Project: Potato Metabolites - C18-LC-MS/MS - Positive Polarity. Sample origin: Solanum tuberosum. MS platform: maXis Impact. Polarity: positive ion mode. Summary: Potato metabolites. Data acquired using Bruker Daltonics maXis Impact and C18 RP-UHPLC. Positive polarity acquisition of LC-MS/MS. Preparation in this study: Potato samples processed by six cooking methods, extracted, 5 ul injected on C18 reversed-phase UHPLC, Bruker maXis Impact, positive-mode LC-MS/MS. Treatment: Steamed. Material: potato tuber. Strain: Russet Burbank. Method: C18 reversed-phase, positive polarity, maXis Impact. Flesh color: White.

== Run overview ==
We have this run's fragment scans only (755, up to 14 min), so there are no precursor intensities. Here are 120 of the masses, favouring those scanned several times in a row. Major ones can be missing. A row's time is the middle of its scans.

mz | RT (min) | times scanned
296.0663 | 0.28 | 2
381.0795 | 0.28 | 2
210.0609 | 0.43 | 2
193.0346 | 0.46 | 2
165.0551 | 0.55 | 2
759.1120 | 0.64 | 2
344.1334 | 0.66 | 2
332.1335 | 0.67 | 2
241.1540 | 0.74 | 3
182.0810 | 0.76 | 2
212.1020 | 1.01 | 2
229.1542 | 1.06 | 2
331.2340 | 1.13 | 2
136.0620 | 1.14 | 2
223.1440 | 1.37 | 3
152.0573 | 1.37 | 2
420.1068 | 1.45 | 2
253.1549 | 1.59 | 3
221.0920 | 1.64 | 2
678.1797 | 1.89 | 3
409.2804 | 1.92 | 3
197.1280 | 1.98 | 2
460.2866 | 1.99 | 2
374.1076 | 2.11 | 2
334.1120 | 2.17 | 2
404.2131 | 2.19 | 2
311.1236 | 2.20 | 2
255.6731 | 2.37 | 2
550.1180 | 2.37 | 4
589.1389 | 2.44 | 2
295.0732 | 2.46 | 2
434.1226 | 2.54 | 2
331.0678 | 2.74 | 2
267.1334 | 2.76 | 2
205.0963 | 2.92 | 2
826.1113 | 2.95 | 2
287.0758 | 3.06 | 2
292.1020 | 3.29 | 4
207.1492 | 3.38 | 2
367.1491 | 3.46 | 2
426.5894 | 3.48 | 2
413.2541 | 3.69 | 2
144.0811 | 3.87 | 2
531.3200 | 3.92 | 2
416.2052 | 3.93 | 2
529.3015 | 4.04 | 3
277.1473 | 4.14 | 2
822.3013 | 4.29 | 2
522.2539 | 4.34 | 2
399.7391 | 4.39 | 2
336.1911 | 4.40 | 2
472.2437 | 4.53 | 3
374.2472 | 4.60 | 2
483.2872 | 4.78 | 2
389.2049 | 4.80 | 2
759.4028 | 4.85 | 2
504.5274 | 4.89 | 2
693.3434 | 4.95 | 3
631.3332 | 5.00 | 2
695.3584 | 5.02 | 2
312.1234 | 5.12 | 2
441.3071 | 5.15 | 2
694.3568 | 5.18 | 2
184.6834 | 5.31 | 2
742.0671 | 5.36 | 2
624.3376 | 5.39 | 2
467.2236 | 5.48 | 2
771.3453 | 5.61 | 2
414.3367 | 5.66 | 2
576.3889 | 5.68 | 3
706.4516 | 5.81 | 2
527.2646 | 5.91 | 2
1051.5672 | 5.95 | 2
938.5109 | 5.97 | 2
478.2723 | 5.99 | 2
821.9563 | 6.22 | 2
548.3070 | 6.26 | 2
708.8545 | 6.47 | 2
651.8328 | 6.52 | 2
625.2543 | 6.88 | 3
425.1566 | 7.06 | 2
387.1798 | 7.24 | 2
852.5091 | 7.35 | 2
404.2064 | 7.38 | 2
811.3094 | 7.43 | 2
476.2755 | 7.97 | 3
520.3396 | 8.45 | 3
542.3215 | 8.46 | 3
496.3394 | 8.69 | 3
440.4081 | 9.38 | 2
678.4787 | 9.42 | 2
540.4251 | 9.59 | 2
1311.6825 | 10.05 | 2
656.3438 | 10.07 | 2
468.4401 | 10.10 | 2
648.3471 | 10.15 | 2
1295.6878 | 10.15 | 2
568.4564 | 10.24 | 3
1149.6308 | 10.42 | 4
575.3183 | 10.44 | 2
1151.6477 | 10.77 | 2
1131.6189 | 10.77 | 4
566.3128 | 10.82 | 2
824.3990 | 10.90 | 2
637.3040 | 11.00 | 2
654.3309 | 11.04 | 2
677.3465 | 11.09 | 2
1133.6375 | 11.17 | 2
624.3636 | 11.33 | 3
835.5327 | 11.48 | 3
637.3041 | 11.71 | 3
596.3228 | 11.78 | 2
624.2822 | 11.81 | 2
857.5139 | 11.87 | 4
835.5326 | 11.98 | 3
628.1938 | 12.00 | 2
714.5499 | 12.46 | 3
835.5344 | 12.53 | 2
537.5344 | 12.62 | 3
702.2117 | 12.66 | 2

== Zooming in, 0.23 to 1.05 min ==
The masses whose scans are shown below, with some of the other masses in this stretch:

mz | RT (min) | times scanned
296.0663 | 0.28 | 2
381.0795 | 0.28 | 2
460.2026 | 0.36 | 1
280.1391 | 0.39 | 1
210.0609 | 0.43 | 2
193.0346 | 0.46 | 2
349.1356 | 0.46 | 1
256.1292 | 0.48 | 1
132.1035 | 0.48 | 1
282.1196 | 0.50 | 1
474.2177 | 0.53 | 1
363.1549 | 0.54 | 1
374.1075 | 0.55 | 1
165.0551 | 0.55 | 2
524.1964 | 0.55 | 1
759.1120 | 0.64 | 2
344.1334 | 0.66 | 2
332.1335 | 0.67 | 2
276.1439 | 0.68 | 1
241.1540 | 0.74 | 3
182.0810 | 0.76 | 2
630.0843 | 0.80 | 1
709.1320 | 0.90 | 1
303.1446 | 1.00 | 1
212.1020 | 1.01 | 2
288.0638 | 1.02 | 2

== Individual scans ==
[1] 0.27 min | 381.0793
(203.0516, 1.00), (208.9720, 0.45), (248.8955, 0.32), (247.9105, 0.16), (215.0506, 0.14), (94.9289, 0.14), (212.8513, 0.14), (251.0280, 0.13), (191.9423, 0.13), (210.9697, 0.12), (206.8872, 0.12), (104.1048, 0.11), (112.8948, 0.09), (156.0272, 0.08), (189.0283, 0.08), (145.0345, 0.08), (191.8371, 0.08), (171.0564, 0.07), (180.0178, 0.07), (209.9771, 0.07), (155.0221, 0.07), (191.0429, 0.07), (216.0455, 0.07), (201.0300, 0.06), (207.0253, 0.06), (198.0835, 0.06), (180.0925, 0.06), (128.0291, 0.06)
Reads as inorganic or metal-containing ion. A better scan would help confirm this.

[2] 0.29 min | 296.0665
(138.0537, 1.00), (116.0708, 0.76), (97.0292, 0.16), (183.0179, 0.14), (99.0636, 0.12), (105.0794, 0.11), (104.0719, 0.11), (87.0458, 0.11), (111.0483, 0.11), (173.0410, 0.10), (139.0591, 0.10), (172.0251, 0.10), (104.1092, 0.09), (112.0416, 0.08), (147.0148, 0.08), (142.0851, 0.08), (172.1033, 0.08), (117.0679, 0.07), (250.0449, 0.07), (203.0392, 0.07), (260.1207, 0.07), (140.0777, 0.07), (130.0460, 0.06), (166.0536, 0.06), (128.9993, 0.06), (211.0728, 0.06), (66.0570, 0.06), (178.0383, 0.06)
Ion formula probably C8H20KNO6P+. A better scan would help confirm this.

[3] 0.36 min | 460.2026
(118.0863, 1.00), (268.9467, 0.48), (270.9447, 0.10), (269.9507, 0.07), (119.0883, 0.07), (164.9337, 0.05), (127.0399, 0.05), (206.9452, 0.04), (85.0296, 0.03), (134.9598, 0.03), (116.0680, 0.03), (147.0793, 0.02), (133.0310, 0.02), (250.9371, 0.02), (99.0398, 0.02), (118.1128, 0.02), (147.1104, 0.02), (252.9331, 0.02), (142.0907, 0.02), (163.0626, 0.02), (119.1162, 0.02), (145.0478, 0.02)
Ion formula probably C17H34NO13+. A better scan would help confirm this.

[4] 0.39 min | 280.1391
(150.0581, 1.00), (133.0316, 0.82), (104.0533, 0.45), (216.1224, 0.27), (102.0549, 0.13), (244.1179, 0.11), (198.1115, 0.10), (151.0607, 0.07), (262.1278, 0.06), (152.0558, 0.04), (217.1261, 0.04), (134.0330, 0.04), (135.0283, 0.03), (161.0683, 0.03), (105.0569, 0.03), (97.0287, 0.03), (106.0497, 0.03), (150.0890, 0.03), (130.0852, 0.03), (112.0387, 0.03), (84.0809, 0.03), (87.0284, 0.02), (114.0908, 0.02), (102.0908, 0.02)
Ion formula probably C11H22NO7+. Some main peaks are unassigned, so the spectrum may be mixed.

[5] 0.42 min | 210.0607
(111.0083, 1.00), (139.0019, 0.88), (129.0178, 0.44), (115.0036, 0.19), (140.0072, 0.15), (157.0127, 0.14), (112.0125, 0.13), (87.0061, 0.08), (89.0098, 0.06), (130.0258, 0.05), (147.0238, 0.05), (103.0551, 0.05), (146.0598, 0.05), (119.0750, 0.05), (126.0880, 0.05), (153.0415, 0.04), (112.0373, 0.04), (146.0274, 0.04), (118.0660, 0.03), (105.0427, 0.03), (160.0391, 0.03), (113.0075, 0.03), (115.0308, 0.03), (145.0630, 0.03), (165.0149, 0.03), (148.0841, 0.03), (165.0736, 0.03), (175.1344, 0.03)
[M+NH4]+ of C6H8O7, probably Citric acid, O=C(O)CC(O)(CC(=O)O)C(=O)O. Class: Carboxylic acids and derivatives.
Fragment ions: 111.0083 = C5H3O3+; 129.0178 = C5H5O4+; 157.0127 = C6H5O5+
Ranked candidates for C6H8O7 [M+NH4]+: 78% Citric acid, O=C(O)CC(O)(CC(=O)O)C(=O)O; 22% none of these

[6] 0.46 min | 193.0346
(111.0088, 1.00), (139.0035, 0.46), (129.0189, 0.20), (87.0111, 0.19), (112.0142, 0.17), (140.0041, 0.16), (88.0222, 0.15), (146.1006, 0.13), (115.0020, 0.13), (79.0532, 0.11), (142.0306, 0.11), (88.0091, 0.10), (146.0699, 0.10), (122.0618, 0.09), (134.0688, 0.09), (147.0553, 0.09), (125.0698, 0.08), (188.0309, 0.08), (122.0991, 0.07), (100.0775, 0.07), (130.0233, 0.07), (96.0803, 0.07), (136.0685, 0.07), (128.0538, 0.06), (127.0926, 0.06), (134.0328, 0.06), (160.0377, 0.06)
Comes out with scan 5, and together they fit one molecule, C6H8O7, as [M+NH4]+ there and [M+H]+ here. The ion is then C6H9O7+.

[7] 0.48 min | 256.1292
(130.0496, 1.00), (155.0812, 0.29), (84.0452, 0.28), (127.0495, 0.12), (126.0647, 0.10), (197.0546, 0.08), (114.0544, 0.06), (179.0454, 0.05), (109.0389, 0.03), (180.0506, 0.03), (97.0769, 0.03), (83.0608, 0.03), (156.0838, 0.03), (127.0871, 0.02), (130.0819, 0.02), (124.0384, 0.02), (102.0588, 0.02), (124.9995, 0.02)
Candidate ion formulas, none certain: C11H18N3O4+, score 0.63. The first would be C11H17N3O4 as [M+H]+. If C11H18N3O4+: fragment formulas: 197.0546 C8H9N2O4+, 179.0454 C8H7N2O3+, 155.0812 C7H11N2O2+, 130.0496 C5H8NO3+, 127.0495 C5H7N2O2+, 114.0544 C5H8NO2+, 84.0452 C4H6NO+. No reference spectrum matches.

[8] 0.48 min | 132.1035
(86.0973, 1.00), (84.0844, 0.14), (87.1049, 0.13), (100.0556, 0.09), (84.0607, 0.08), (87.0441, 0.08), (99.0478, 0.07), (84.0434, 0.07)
Mass differences fit CH2O2 to 86.0973. Fragments with one fitting formula: 87.0441 C4H7O2+. Formula: undetermined. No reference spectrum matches.

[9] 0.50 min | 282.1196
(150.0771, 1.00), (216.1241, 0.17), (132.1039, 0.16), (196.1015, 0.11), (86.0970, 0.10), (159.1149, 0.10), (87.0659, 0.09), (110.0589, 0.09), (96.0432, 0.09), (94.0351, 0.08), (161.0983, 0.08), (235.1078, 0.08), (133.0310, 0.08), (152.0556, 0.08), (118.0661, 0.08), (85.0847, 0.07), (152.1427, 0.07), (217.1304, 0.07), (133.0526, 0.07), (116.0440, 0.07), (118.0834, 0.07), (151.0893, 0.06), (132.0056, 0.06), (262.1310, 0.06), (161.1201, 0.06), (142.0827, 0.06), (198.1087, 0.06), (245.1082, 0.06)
Ion formula C11H16N5O4+; adduct and structure open.
Fragment ions: 86.0970 = C5H12N+; 150.0771 = C6H8N5+; 152.0556 = C5H6N5O+

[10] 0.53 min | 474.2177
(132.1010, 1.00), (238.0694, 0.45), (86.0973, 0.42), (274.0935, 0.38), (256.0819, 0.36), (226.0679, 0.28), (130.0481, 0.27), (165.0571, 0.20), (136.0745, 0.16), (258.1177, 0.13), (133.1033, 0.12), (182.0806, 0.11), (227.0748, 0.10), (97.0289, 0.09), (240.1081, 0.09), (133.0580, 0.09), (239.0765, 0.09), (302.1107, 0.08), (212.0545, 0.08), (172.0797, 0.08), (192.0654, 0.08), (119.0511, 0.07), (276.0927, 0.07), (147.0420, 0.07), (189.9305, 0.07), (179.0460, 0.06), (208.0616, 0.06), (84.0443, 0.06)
Fragments with one fitting formula: 97.0289 C5H5O2+, 84.0443 C4H6NO+. Formula: undetermined. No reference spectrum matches.

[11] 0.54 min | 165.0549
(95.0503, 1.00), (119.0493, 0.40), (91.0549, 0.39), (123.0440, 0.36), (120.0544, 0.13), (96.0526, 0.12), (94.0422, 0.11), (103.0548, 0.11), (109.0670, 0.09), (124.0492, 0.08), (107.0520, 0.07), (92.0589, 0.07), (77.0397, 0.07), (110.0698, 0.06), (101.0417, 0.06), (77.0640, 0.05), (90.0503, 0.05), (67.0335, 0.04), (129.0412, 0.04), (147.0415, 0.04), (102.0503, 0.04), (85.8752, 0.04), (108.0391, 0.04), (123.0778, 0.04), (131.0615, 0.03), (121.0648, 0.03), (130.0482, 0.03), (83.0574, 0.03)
Ion formula C9H9O3+; adduct and structure open. A better scan would help confirm this.

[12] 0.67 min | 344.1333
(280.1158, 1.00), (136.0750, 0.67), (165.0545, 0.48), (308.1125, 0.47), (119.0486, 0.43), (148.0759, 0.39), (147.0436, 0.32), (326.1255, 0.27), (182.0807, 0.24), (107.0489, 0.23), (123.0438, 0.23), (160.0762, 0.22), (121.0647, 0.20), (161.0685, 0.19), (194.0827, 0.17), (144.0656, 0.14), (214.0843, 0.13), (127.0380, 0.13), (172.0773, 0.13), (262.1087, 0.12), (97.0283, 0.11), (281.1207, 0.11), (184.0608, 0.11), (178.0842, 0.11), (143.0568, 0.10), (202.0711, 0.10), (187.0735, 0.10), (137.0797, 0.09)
Likely N-Fructosyl tyrosine, O=C(O)C(Cc1ccc(O)cc1)NCC1(O)OC(CO)C(O)C1O or a close isomer (C15H21NO8, [M+H]+).
Fragment ions: 97.0283 = C5H5O2+; 107.0489 = C7H7O+; 119.0486 = C8H7O+; 121.0647 = C8H9O+; 123.0438 = C7H7O2+; 127.0380 = C6H7O3+; 136.0750 = C8H10NO+; 144.0656 = C6H10NO3+; 147.0436 = C9H7O2+; 148.0759 = C9H10NO+; 160.0762 = C10H10NO+; 165.0545 = C9H9O3+; 182.0807 = C9H12NO3+; 184.0608 = C8H10NO4+; 202.0711 = C8H12NO5+; 214.0843 = C10H14O5+•; 308.1125 = C15H18NO6+
Ranked candidates for C15H21NO8 [M+H]+: 16% N-(1-deoxy-fructopyranos-1-yl)-tyrosine betaine, O=C(O)C(Cc1ccc(O)cc1)NCC1(O)OCC(O)C(O)C1O; 16% N-Fructosyl tyrosine, O=C(O)C(Cc1ccc(O)cc1)NCC1(O)OC(CO)C(O)C1O; 4% O=C(O)C(Cc1ccc(O)cc1)NCC(=O)C(O)C(O)C(O)CO; 64% none of these

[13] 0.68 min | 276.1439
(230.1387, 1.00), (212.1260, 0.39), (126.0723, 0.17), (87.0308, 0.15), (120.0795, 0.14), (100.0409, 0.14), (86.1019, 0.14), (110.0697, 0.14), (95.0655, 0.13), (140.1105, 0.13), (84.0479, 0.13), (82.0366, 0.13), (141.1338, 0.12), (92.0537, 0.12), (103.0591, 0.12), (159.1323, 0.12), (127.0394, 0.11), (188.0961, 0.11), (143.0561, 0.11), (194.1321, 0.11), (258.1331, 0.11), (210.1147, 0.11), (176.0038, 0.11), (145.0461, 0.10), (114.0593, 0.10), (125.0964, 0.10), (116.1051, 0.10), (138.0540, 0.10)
Ion formula probably C12H22NO6+.

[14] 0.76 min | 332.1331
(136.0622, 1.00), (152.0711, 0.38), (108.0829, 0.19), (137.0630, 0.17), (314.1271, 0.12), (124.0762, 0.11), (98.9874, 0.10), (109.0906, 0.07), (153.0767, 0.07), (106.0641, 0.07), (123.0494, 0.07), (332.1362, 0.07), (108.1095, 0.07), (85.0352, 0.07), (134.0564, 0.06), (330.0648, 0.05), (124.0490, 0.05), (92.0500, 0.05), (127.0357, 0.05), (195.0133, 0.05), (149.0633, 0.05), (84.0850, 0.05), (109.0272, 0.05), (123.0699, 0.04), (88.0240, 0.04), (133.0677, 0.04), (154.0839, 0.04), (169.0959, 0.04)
Ion formula C14H22NO8+; adduct and structure open. A better scan would help confirm this. Some main peaks are unassigned, so the spectrum may be mixed.

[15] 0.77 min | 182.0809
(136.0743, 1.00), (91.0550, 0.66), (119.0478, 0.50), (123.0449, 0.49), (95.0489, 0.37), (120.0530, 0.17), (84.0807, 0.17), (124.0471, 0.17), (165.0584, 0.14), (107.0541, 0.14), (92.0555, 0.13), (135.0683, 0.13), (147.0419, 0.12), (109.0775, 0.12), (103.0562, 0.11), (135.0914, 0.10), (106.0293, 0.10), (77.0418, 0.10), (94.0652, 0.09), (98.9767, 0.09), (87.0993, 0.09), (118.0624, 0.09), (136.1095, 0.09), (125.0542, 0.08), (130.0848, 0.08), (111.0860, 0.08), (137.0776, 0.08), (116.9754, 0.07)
Ion formula C9H12NO3+; adduct and structure open. A better scan would help confirm this.

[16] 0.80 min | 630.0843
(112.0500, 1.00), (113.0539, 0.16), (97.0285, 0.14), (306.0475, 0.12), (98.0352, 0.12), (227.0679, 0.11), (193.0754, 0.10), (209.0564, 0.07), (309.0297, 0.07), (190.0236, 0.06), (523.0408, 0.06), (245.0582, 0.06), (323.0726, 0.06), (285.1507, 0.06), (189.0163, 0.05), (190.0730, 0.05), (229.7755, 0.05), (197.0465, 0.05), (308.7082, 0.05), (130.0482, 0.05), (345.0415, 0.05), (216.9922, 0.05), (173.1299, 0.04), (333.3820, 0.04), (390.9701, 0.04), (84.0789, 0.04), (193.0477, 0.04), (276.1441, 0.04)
Ion C18H26N5O16P2+, likely [M+H]+ of C18H25N5O16P2; structure open. Class: Pyrimidine nucleotides.
Fragment ions: 97.0285 = C5H5O2+; 98.0352 = C3H4N3O+; 112.0500 = C4H6N3O+; 193.0477 = C4H10N4O3P+; 216.9922 = C6H7N2O3P2+
Ranked candidates for C18H25N5O16P2 [M+H]+: 39% Nc1ccn(C2OC(COP(=O)(O)OP(=O)(O)OCC3OC(n4ccc(=O)[nH]c4=O)C(O)C3O)C(O)C2O)c(=O)n1; 8% Nc1ccn(C2OC(COP(=O)(O)O)C(OP(=O)(O)OCC3OC(n4ccc(=O)[nH]c4=O)C(O)C3O)C2O)c(=O)n1; 6% Nc1ccn(C2OC(COP(=O)(O)O)C(O)C2OP(=O)(O)OCC2OC(n3ccc(=O)[nH]c3=O)C(O)C2O)c(=O)n1; 5% Nc1ccn(C2OC(COP(=O)(O)OC3C(COP(=O)(O)O)OC(n4ccc(=O)[nH]c4=O)C3O)C(O)C2O)c(=O)n1; 3% Nc1ccn(C2OC(COP(=O)(O)OC3C(O)C(COP(=O)(O)O)OC3n3ccc(=O)[nH]c3=O)C(O)C2O)c(=O)n1; 39% none of these

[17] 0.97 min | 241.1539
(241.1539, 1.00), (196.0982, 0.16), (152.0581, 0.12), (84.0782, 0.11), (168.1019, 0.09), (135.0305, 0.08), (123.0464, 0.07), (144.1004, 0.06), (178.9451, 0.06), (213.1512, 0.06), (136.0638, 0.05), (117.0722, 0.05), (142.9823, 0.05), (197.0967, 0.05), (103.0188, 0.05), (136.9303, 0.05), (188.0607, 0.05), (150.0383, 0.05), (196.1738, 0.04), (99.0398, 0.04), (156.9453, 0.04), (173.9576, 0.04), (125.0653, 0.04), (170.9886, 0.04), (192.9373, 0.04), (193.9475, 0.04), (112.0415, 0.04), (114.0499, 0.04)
Ion formula probably C12H21N2O3+. A better scan would help confirm this.

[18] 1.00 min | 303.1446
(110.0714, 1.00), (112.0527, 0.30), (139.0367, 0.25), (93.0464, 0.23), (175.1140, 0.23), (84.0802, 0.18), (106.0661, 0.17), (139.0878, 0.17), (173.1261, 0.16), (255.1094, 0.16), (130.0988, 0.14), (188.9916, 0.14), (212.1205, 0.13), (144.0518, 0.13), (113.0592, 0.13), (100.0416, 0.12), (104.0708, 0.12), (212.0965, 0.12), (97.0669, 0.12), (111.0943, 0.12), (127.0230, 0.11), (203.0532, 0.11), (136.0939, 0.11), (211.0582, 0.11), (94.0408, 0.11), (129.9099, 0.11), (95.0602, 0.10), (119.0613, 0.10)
Fragments with one fitting formula: 104.0708 C4H10NO2+, 95.0602 C5H7N2+, 84.0802 C5H10N+. Often a marker: 84.0802 (lysine or pipecolate immonium); isomers are possible. Candidate ion formulas, none certain: C15H19N4O3+, score 0.16. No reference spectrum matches.

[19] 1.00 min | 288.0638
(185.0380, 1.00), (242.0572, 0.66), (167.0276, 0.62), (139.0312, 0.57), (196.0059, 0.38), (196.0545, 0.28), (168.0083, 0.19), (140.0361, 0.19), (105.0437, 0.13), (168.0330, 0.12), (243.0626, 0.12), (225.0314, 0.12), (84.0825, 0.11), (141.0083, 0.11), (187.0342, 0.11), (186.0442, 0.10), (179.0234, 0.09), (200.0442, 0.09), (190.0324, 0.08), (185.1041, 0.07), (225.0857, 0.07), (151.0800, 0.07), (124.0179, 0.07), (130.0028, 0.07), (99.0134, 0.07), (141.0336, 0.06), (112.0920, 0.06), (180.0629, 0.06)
Ion formula probably C10H14N3O5S+.
Fragment ions: 105.0437 = C6H5N2+; 167.0276 = C7H7N2OS+; 185.0380 = C7H9N2O2S+; 187.0342 = C6H7N2O5+; 196.0059 = C8H6NO3S+; 196.0545 = C8H10N3OS+; 200.0442 = C10H6N3O2+; 225.0314 = C9H9N2O3S+; 225.0857 = C10H13N2O4+
Ranked candidates for C10H13N3O5S [M+H]+: 19% NC(CCc1nc(C(=O)NCC(=O)O)cs1)C(=O)O; 81% none of these

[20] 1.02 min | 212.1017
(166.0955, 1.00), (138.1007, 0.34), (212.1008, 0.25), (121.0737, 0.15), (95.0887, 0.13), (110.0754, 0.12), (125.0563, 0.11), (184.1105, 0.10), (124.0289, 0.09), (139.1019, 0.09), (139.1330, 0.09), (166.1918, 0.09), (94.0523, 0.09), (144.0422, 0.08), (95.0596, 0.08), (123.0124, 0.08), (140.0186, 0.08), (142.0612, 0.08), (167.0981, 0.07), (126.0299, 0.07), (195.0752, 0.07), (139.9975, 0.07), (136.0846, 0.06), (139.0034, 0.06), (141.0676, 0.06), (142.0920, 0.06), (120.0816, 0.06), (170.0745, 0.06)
Ion formula C9H14N3O3+; adduct and structure open. A better scan would help confirm this.

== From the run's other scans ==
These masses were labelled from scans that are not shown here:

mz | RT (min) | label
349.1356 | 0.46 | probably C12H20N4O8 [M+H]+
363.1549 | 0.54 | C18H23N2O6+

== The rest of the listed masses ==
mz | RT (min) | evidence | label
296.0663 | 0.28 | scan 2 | tentatively C8H20KNO6P+
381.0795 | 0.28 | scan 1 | probably an inorganic or metal-containing ion
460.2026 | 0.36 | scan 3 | tentatively C17H34NO13+
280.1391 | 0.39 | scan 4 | tentatively C11H22NO7+ (the spectrum may be mixed)
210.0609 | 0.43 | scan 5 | likely Citric acid, C6H8O7 [M+NH4]+
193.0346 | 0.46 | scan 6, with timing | probably [M+H]+ of the molecule that gives 210.0609 (likely Citric acid)
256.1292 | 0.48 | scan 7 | unlabelled
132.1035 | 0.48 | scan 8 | unlabelled
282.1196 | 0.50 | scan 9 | C11H16N5O4+
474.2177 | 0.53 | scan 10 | unlabelled
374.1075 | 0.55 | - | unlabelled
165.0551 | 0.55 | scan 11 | probably C9H9O3+
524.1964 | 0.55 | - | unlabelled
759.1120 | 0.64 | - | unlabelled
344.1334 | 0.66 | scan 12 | likely N-Fructosyl tyrosine or an isomer, C15H21NO8 [M+H]+
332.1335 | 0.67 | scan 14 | probably C14H22NO8+ (the spectrum may be mixed)
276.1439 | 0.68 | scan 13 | tentatively C12H22NO6+
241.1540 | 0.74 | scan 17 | tentatively C12H21N2O3+
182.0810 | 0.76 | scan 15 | probably C9H12NO3+
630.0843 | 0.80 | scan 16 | probably C18H25N5O16P2 [M+H]+
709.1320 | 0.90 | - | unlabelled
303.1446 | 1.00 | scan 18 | unlabelled
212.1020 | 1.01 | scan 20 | probably C9H14N3O3+
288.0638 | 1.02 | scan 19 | tentatively C10H14N3O5S+

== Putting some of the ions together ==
- At 0.43 min, 2 masses probably come from one molecule, likely Citric acid (C6H8O7): 210.0609 [M+NH4]+ and 193.0346 [M+H]+.